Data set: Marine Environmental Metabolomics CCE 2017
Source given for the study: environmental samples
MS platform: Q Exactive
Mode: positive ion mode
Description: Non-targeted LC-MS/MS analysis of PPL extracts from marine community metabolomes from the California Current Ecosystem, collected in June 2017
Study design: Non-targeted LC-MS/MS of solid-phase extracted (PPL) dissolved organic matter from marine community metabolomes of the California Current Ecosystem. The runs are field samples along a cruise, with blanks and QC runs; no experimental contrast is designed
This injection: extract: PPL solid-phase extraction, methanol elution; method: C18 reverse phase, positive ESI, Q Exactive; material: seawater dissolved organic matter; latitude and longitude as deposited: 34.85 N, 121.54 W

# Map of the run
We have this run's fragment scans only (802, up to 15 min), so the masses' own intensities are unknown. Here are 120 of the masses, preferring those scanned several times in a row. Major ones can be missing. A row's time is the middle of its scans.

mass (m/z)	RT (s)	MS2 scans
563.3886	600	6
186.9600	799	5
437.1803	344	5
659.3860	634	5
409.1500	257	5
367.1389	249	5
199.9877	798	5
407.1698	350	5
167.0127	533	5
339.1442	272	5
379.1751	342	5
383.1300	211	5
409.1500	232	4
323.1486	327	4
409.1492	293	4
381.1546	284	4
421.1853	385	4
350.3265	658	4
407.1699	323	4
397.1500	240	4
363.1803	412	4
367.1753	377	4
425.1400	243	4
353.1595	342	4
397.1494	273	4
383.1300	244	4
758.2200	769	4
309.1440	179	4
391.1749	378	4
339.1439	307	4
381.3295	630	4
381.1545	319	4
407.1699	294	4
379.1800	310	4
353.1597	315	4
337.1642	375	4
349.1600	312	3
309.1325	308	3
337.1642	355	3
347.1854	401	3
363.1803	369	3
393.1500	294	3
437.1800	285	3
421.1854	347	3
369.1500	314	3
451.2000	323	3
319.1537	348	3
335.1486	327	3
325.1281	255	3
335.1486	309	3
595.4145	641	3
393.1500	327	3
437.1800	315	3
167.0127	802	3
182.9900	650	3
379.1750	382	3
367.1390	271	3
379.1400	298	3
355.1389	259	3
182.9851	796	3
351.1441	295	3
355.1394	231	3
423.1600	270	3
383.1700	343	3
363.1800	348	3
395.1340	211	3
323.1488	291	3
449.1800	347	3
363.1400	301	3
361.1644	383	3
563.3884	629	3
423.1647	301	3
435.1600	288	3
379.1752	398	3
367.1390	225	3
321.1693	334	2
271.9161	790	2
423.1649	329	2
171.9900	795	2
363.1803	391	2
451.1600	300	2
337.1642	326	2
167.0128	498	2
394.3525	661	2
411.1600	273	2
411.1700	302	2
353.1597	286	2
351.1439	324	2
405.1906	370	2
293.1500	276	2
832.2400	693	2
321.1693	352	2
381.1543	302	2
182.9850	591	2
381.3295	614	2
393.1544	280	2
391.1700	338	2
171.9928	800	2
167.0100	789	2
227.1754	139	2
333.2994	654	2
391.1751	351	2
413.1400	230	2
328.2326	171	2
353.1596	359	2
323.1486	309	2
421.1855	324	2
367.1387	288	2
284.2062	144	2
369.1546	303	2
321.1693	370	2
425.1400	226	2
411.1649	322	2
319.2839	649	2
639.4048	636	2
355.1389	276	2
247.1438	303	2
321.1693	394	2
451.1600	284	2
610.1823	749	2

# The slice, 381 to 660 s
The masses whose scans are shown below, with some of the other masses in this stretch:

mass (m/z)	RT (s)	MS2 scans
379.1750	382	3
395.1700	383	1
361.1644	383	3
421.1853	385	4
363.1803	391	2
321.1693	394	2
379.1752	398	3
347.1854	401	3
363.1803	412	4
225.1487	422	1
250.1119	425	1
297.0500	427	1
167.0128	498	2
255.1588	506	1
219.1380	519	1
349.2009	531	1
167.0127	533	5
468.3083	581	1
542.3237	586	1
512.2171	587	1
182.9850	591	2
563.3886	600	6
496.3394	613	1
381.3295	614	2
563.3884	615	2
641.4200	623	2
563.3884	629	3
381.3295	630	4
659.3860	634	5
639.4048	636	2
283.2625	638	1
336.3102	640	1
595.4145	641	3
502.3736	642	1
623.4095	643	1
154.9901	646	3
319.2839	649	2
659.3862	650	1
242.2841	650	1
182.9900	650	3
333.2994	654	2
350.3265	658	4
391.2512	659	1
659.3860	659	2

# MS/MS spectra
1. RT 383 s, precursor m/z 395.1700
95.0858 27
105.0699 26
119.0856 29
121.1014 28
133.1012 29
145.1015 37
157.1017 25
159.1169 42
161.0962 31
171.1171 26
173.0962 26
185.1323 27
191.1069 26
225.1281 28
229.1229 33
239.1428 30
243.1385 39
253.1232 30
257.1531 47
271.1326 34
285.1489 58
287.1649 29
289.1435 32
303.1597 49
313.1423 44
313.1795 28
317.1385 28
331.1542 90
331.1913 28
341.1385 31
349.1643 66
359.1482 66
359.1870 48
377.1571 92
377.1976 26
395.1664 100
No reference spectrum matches. No formula scored well. Losses from the precursor: 2 H2O to 359.1482, CH2O2 to 349.1643, 3 H2O to 341.1385, CH2O2 + H2O to 331.1542. Fragments with one fitting formula: 171.1171 C13H15+, 159.1169 C12H15+, 145.1015 C11H13+, 133.1012 C10H13+, 121.1014 C9H13+, 119.0856 C9H11+, 105.0699 C8H9+, 95.0858 C7H11+.

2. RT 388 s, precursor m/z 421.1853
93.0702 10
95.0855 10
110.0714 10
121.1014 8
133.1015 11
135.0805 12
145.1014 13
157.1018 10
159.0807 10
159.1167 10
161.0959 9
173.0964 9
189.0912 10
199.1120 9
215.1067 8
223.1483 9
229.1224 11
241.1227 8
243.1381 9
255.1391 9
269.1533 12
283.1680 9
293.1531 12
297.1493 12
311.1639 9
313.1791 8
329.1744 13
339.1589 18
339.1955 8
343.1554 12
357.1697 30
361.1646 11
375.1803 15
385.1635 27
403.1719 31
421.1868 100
C22H29O8+; most likely C22H28O8 as [M+H]+. No structure assigned. Estimated probability 0.85.
Possible structures for C22H28O8 [M+H]+ (probability): 0.10 CC1CC12C(=O)C1=C(C(=O)C2O)C2(C)CCCC(C)(CC(=O)O)C2C(O)C1OC=O | 0.90 none of these
Peak formulas, by exact mass: 93.0702 C7H9+ | 95.0855 C7H11+ | 121.1014 C9H13+ | 133.1015 C10H13+ | 135.0805 C9H11O+ | 145.1014 C11H13+ | 159.0807 C11H11O+ | 159.1167 C12H15+ | 161.0959 C11H13O+ | 189.0912 C12H13O2+ | 199.1120 C14H15O+ | 215.1067 C14H15O2+ | 223.1483 C17H19+ | 229.1224 C15H17O2+ | 241.1227 C16H17O2+ | 243.1381 C16H19O2+ | 269.1533 C18H21O2+ | 293.1531 C20H21O2+ | 297.1493 C19H21O3+ | 311.1639 C20H23O3+ | 313.1791 C20H25O3+ | 329.1744 C20H25O4+ loss of C2H4O4 | 339.1589 C21H23O4+ | 343.1554 C20H23O5+ loss of C2H6O3 | 357.1697 C21H25O5+ loss of CH2O2 + H2O | 361.1646 C20H25O6+ loss of C2H4O2 | 375.1803 C21H27O6+ loss of CH2O2 | 385.1635 C22H25O6+ loss of 2 H2O | 421.1868 precursor

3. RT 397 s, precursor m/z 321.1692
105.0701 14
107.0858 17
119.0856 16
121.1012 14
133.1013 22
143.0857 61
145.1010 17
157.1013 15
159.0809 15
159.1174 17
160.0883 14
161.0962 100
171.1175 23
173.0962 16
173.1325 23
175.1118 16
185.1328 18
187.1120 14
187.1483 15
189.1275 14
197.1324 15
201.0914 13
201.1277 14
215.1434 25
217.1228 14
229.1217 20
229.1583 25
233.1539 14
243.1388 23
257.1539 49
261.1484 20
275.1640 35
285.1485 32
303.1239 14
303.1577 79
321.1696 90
C18H25O5+; most likely C18H24O5 as [M+H]+. No structure assigned. Estimated probability 0.90.
Peak formulas, by exact mass: 105.0701 C8H9+ | 107.0858 C8H11+ | 119.0856 C9H11+ | 121.1012 C9H13+ | 133.1013 C10H13+ | 143.0857 C11H11+ | 145.1010 C11H13+ | 159.0809 C11H11O+ | 159.1174 C12H15+ | 160.0883 C11H12O+• | 161.0962 C11H13O+ | 171.1175 C13H15+ | 173.1325 C13H17+ | 175.1118 C12H15O+ | 185.1328 C14H17+ | 187.1120 C13H15O+ | 187.1483 C14H19+ | 189.1275 C13H17O+ | 197.1324 C15H17+ | 201.0914 C13H13O2+ | 201.1277 C14H17O+ | 215.1434 C15H19O+ | 217.1228 C14H17O2+ | 229.1217 C15H17O2+ loss of C3H8O3 | 229.1583 C16H21O+ loss of C2H4O4 | 233.1539 C15H21O2+ loss of C3H4O3 | 243.1388 C16H19O2+ loss of C2H6O3 | 257.1539 C17H21O2+ loss of CH2O2 + H2O | 261.1484 C16H21O3+ loss of C2H4O2 | 275.1640 C17H23O3+ loss of CH2O2 | 285.1485 C18H21O3+ loss of 2 H2O | 321.1696 precursor

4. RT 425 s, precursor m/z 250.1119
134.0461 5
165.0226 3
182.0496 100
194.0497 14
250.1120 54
[M+H]+ of C11H15N5S; best candidate, uncertain: N-(3-methylbut-2-enyl)-2-methylsulfanyl-7H-purin-6-amine, CSc1nc(NCC=C(C)C)c2[nH]cnc2n1. Estimated probability 0.61.
Possible structures for C11H15N5S [M+H]+ (probability): 0.61 N-(3-methylbut-2-enyl)-2-methylsulfanyl-7H-purin-6-amine, CSc1nc(NCC=C(C)C)c2[nH]cnc2n1 | 0.39 none of these
Peak formulas, by exact mass: 134.0461 C5H4N5+ | 182.0496 C6H8N5S+ loss of C5H8 | 194.0497 C7H8N5S+ loss of C4H8 | 250.1120 precursor

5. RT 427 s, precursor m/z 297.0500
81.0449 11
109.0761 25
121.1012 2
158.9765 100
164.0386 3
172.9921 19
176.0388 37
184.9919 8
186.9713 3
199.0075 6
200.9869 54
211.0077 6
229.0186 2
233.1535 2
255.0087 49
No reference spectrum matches. No formula scored well. Fragments with one fitting formula: 109.0761 C6H9N2+, 81.0449 C4H5N2+.

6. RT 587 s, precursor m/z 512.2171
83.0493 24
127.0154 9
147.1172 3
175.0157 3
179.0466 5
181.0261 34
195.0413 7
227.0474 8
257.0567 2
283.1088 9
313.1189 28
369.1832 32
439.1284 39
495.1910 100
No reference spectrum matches. Ranked ion formulas (unconfirmed): C26H34F3NO4P+, score 0.15; C27H34ClF3NO3+, score 0.15. Losses from the precursor: NH3 to 495.1910. Fragments with one fitting formula: 83.0493 C5H7O+.

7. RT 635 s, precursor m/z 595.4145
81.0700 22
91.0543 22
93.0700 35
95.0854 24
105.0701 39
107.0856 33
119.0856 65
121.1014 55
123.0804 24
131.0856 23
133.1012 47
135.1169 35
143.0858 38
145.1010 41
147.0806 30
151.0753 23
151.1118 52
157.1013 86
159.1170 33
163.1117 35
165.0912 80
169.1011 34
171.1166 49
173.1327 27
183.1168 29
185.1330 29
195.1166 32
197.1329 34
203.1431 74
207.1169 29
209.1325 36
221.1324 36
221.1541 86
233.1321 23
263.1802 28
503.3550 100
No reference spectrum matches. No formula scored well. Fragments with one fitting formula: 173.1327 C13H17+, 171.1166 C13H15+, 169.1011 C13H13+, 163.1117 C11H15O+, 159.1170 C12H15+, 151.1118 C10H15O+, 145.1010 C11H13+, 143.0858 C11H11+, 135.1169 C10H15+, 133.1012 C10H13+, 131.0856 C10H11+, 123.0804 C8H11O+, 121.1014 C9H13+, 119.0856 C9H11+, 107.0856 C8H11+, 105.0701 C8H9+, 95.0854 C7H11+, 93.0700 C7H9+, 91.0543 C7H7+, 81.0700 C6H9+.

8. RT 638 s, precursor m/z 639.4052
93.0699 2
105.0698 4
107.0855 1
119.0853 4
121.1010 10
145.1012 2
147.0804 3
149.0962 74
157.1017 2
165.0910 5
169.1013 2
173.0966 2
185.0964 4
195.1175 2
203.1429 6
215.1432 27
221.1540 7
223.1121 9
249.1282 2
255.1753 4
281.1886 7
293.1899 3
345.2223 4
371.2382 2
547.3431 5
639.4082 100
Best ion formula, uncertain: C42H55O5+. Estimated probability 0.58.
Peak formulas, by exact mass: 105.0698 C8H9+ | 119.0853 C9H11+ | 121.1010 C9H13+ | 149.0962 C10H13O+ | 165.0910 C10H13O2+ | 185.0964 C13H13O+ | 203.1429 C14H19O+ | 215.1432 C15H19O+ | 221.1540 C14H21O2+ | 223.1121 C16H15O+ | 255.1753 C18H23O+ | 345.2223 C25H29O+ | 547.3431 C35H47O5+ loss of C7H8 | 639.4082 precursor

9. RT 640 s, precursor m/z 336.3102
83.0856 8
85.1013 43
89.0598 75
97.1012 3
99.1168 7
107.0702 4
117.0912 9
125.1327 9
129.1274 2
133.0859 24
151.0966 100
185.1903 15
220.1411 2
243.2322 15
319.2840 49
Likely Triethylene Glycol Monododecyl Ether, CCCCCCCCCCCCOCCOCCOCCO or a close isomer (C18H38O4, [M+NH4]+). Estimated probability 0.71.
Peak formulas, by exact mass: 83.0856 C6H11+ | 85.1013 C6H13+ | 99.1168 C7H15+ | 117.0912 C6H13O2+ | 125.1327 C9H17+ | 151.0966 C6H15O4+ | 243.2322 C15H31O2+ | 319.2840 C18H39O4+ loss of NH3

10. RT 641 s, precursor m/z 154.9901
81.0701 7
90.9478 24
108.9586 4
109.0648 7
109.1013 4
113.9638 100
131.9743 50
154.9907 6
Probably not a sample metabolite as such: iron adduct ion, FeC4H7N2O+. Estimated probability 0.92.

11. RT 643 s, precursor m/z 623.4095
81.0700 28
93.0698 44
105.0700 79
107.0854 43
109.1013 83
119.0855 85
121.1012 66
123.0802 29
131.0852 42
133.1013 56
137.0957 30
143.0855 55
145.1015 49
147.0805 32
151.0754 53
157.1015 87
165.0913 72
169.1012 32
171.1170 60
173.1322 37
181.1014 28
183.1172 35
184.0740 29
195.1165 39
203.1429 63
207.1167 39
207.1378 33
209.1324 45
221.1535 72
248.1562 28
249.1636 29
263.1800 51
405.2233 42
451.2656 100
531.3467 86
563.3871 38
Best ion formula, uncertain: C42H55O4+. This ion alone may not settle the call. Estimated probability 0.86.
Peak formulas, by exact mass: 81.0700 C6H9+ | 93.0698 C7H9+ | 105.0700 C8H9+ | 107.0854 C8H11+ | 109.1013 C8H13+ | 119.0855 C9H11+ | 121.1012 C9H13+ | 123.0802 C8H11O+ | 131.0852 C10H11+ | 133.1013 C10H13+ | 137.0957 C9H13O+ | 143.0855 C11H11+ | 145.1015 C11H13+ | 147.0805 C10H11O+ | 151.0754 C9H11O2+ | 165.0913 C10H13O2+ | 169.1012 C13H13+ | 171.1170 C13H15+ | 173.1322 C13H17+ | 181.1014 C14H13+ | 183.1172 C14H15+ | 195.1165 C15H15+ | 203.1429 C14H19O+ | 207.1167 C16H15+ | 207.1378 C13H19O2+ | 209.1324 C16H17+ | 221.1535 C14H21O2+ | 248.1562 C19H20+• | 249.1636 C19H21+ | 263.1800 C20H23+ | 531.3467 C35H47O4+ loss of C7H8 | 563.3871 C40H51O2+ loss of C2H4O2

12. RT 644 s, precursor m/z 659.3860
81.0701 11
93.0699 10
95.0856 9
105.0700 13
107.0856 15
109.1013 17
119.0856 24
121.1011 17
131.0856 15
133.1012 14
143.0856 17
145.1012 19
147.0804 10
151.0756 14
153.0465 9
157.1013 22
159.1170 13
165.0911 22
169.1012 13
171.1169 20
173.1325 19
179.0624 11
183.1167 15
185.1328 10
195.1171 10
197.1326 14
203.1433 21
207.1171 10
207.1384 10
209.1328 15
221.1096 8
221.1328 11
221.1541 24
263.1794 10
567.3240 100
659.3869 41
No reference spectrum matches. Ranked ion formulas (unconfirmed): C41H56O5P+, score 0.21; C31H55N4O11+, score 0.18. Fragments with one fitting formula: 173.1325 C13H17+, 171.1169 C13H15+, 169.1012 C13H13+, 159.1170 C12H15+, 151.0756 C9H11O2+, 145.1012 C11H13+, 143.0856 C11H11+, 133.1012 C10H13+, 131.0856 C10H11+, 121.1011 C9H13+, 119.0856 C9H11+, 109.1013 C8H13+, 107.0856 C8H11+, 105.0700 C8H9+, 95.0856 C7H11+, 93.0699 C7H9+, 81.0701 C6H9+.

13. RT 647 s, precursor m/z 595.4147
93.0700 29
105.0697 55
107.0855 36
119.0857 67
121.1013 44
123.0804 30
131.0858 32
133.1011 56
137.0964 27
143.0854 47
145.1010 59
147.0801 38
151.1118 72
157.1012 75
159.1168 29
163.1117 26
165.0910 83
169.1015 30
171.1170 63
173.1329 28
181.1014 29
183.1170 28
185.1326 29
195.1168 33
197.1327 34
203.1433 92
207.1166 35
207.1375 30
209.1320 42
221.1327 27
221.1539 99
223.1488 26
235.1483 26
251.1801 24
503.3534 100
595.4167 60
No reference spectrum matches. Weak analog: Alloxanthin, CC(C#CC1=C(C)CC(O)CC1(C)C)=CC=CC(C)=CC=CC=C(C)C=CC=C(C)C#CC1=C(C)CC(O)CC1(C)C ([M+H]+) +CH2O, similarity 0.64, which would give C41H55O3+. Ranked ion formulas (unconfirmed): C41H55O3+, score 0.82. Top candidate: [M+H]+ of C41H54O3. Under C41H55O3+: fragments: 503.3534 C34H47O3+, 251.1801 C19H23+, 235.1483 C18H19+, 223.1488 C17H19+, 221.1539 C14H21O2+, 221.1327 C17H17+, 209.1320 C16H17+, 207.1375 C13H19O2+, 207.1166 C16H15+, 203.1433 C14H19O+, 197.1327 C15H17+, 195.1168 C15H15+, 185.1326 C14H17+, 183.1170 C14H15+, 181.1014 C14H13+, 173.1329 C13H17+, 171.1170 C13H15+, 169.1015 C13H13+, 165.0910 C10H13O2+, 163.1117 C11H15O+, 159.1168 C12H15+, 151.1118 C10H15O+, 147.0801 C10H11O+, 145.1010 C11H13+, 143.0854 C11H11+, 137.0964 C9H13O+, 133.1011 C10H13+, 131.0858 C10H11+, 123.0804 C8H11O+, 121.1013 C9H13+, 119.0857 C9H11+, 107.0855 C8H11+, 105.0697 C8H9+, 93.0700 C7H9+.

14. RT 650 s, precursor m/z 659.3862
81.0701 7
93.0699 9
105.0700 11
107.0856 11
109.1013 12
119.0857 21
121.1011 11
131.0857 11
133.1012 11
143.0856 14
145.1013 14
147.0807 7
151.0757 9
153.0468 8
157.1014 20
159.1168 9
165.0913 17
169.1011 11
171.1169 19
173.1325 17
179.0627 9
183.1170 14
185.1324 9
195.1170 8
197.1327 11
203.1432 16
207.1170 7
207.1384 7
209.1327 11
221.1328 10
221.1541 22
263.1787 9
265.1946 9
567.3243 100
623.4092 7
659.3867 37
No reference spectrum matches. Ranked ion formulas (unconfirmed): C31H55N4O11+, score 0.16; C41H56O5P+, score 0.14. Fragments with one fitting formula: 173.1325 C13H17+, 171.1169 C13H15+, 169.1011 C13H13+, 165.0913 C10H13O2+, 159.1168 C12H15+, 151.0757 C9H11O2+, 145.1013 C11H13+, 143.0856 C11H11+, 133.1012 C10H13+, 131.0857 C10H11+, 121.1011 C9H13+, 119.0857 C9H11+, 109.1013 C8H13+, 107.0856 C8H11+, 105.0700 C8H9+, 93.0699 C7H9+, 81.0701 C6H9+.

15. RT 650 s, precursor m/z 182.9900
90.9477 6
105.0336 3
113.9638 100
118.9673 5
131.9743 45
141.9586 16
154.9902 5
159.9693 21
Reads as inorganic or metal-containing ion. Estimated probability 0.80.

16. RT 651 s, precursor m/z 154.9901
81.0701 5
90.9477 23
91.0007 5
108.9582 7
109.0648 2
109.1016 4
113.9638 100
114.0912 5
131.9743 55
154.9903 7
Probably not a sample metabolite as such: iron adduct ion, FeC4H7N2O+. Estimated probability 0.92.

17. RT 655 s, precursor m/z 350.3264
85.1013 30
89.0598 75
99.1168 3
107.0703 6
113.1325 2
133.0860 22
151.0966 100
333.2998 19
[M+NH4]+ of C19H40O4; a weak lead is 2-[2-(2-tridecoxyethoxy)ethoxy]ethanol, CCCCCCCCCCCCCOCCOCCOCCO or something close to it. Estimated probability 0.57. Class: Organooxygen compounds.
Peak formulas, by exact mass: 85.1013 C6H13+ | 107.0703 C4H11O3+ | 151.0966 C6H15O4+ | 333.2998 C19H41O4+ loss of NH3

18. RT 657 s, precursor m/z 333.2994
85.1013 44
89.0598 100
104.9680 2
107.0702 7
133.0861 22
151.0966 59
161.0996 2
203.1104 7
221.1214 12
Comes out with scan 17, and together they fit one molecule, C19H40O4, as [M+NH4]+ there and [M+H]+ here. [M+H]+ of C19H40O4; a weak lead is 2-[2-(2-tridecoxyethoxy)ethoxy]ethanol, CCCCCCCCCCCCCOCCOCCOCCO or something close to it. Estimated probability 0.64. Class: Organooxygen compounds.
Peak formulas, by exact mass: 85.1013 C6H13+ | 107.0702 C4H11O3+ | 151.0966 C6H15O4+

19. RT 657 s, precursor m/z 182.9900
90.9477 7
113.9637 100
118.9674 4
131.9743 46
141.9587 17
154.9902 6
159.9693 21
Reads as inorganic or metal-containing ion. Estimated probability 0.80.

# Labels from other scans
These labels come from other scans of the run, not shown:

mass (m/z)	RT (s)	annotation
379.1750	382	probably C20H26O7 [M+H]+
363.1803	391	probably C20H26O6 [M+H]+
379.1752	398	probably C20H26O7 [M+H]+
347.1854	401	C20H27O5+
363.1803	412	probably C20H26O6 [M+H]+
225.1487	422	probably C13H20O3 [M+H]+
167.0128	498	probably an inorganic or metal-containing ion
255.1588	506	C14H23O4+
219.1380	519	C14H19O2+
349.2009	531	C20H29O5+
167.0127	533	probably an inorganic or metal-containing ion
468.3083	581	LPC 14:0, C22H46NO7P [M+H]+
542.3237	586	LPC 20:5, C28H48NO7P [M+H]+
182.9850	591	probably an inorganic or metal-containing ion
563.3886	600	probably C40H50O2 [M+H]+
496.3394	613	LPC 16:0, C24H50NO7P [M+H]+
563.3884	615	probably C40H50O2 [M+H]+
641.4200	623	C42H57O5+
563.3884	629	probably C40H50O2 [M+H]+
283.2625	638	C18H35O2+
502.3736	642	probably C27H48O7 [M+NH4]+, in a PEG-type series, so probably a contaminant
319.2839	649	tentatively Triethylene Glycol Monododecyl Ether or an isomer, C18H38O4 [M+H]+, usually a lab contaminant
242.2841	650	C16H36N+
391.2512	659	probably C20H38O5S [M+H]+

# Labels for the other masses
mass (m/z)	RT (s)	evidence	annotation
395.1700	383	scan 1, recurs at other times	not assigned (perhaps background, or a peak's tail)
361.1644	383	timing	probably [M+H-H2O]+ of the molecule that gives 379.1750 (C20H26O7)
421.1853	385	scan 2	probably C22H28O8 [M+H]+
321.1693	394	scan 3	probably C18H24O5 [M+H]+
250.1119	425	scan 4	tentatively N-(3-methylbut-2-enyl)-2-methylsulfanyl-7H-purin-6-amine, C11H15N5S [M+H]+
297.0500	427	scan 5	not assigned
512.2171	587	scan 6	not assigned
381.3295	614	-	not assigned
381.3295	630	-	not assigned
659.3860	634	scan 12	not assigned
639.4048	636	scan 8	tentatively C42H55O5+
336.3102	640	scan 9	likely Triethylene Glycol Monododecyl Ether or an isomer, C18H38O4 [M+NH4]+, usually a lab contaminant
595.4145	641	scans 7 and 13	not assigned
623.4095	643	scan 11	tentatively C42H55O4+
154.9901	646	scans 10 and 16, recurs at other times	probably an iron adduct ion (perhaps background, or a peak's tail)
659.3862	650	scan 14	not assigned
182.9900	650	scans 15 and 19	probably an inorganic or metal-containing ion
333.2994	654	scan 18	tentatively 2-[2-(2-tridecoxyethoxy)ethoxy]ethanol or an isomer, C19H40O4 [M+H]+, usually a lab contaminant
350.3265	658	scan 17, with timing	probably [M+NH4]+ of the molecule that gives 333.2994 (tentatively 2-[2-(2-tridecoxyethoxy)ethoxy]ethanol or an isomer), usually a lab contaminant
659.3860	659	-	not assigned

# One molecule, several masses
- At 382 s, 2 masses probably come from one molecule, C20H26O7: 379.1750 [M+H]+ and 361.1644 [M+H-H2O]+.
- At 654 s, 2 masses probably come from one molecule, tentatively 2-[2-(2-tridecoxyethoxy)ethoxy]ethanol or an isomer (C19H40O4), usually a lab contaminant: 333.2994 [M+H]+ and 350.3265 [M+NH4]+.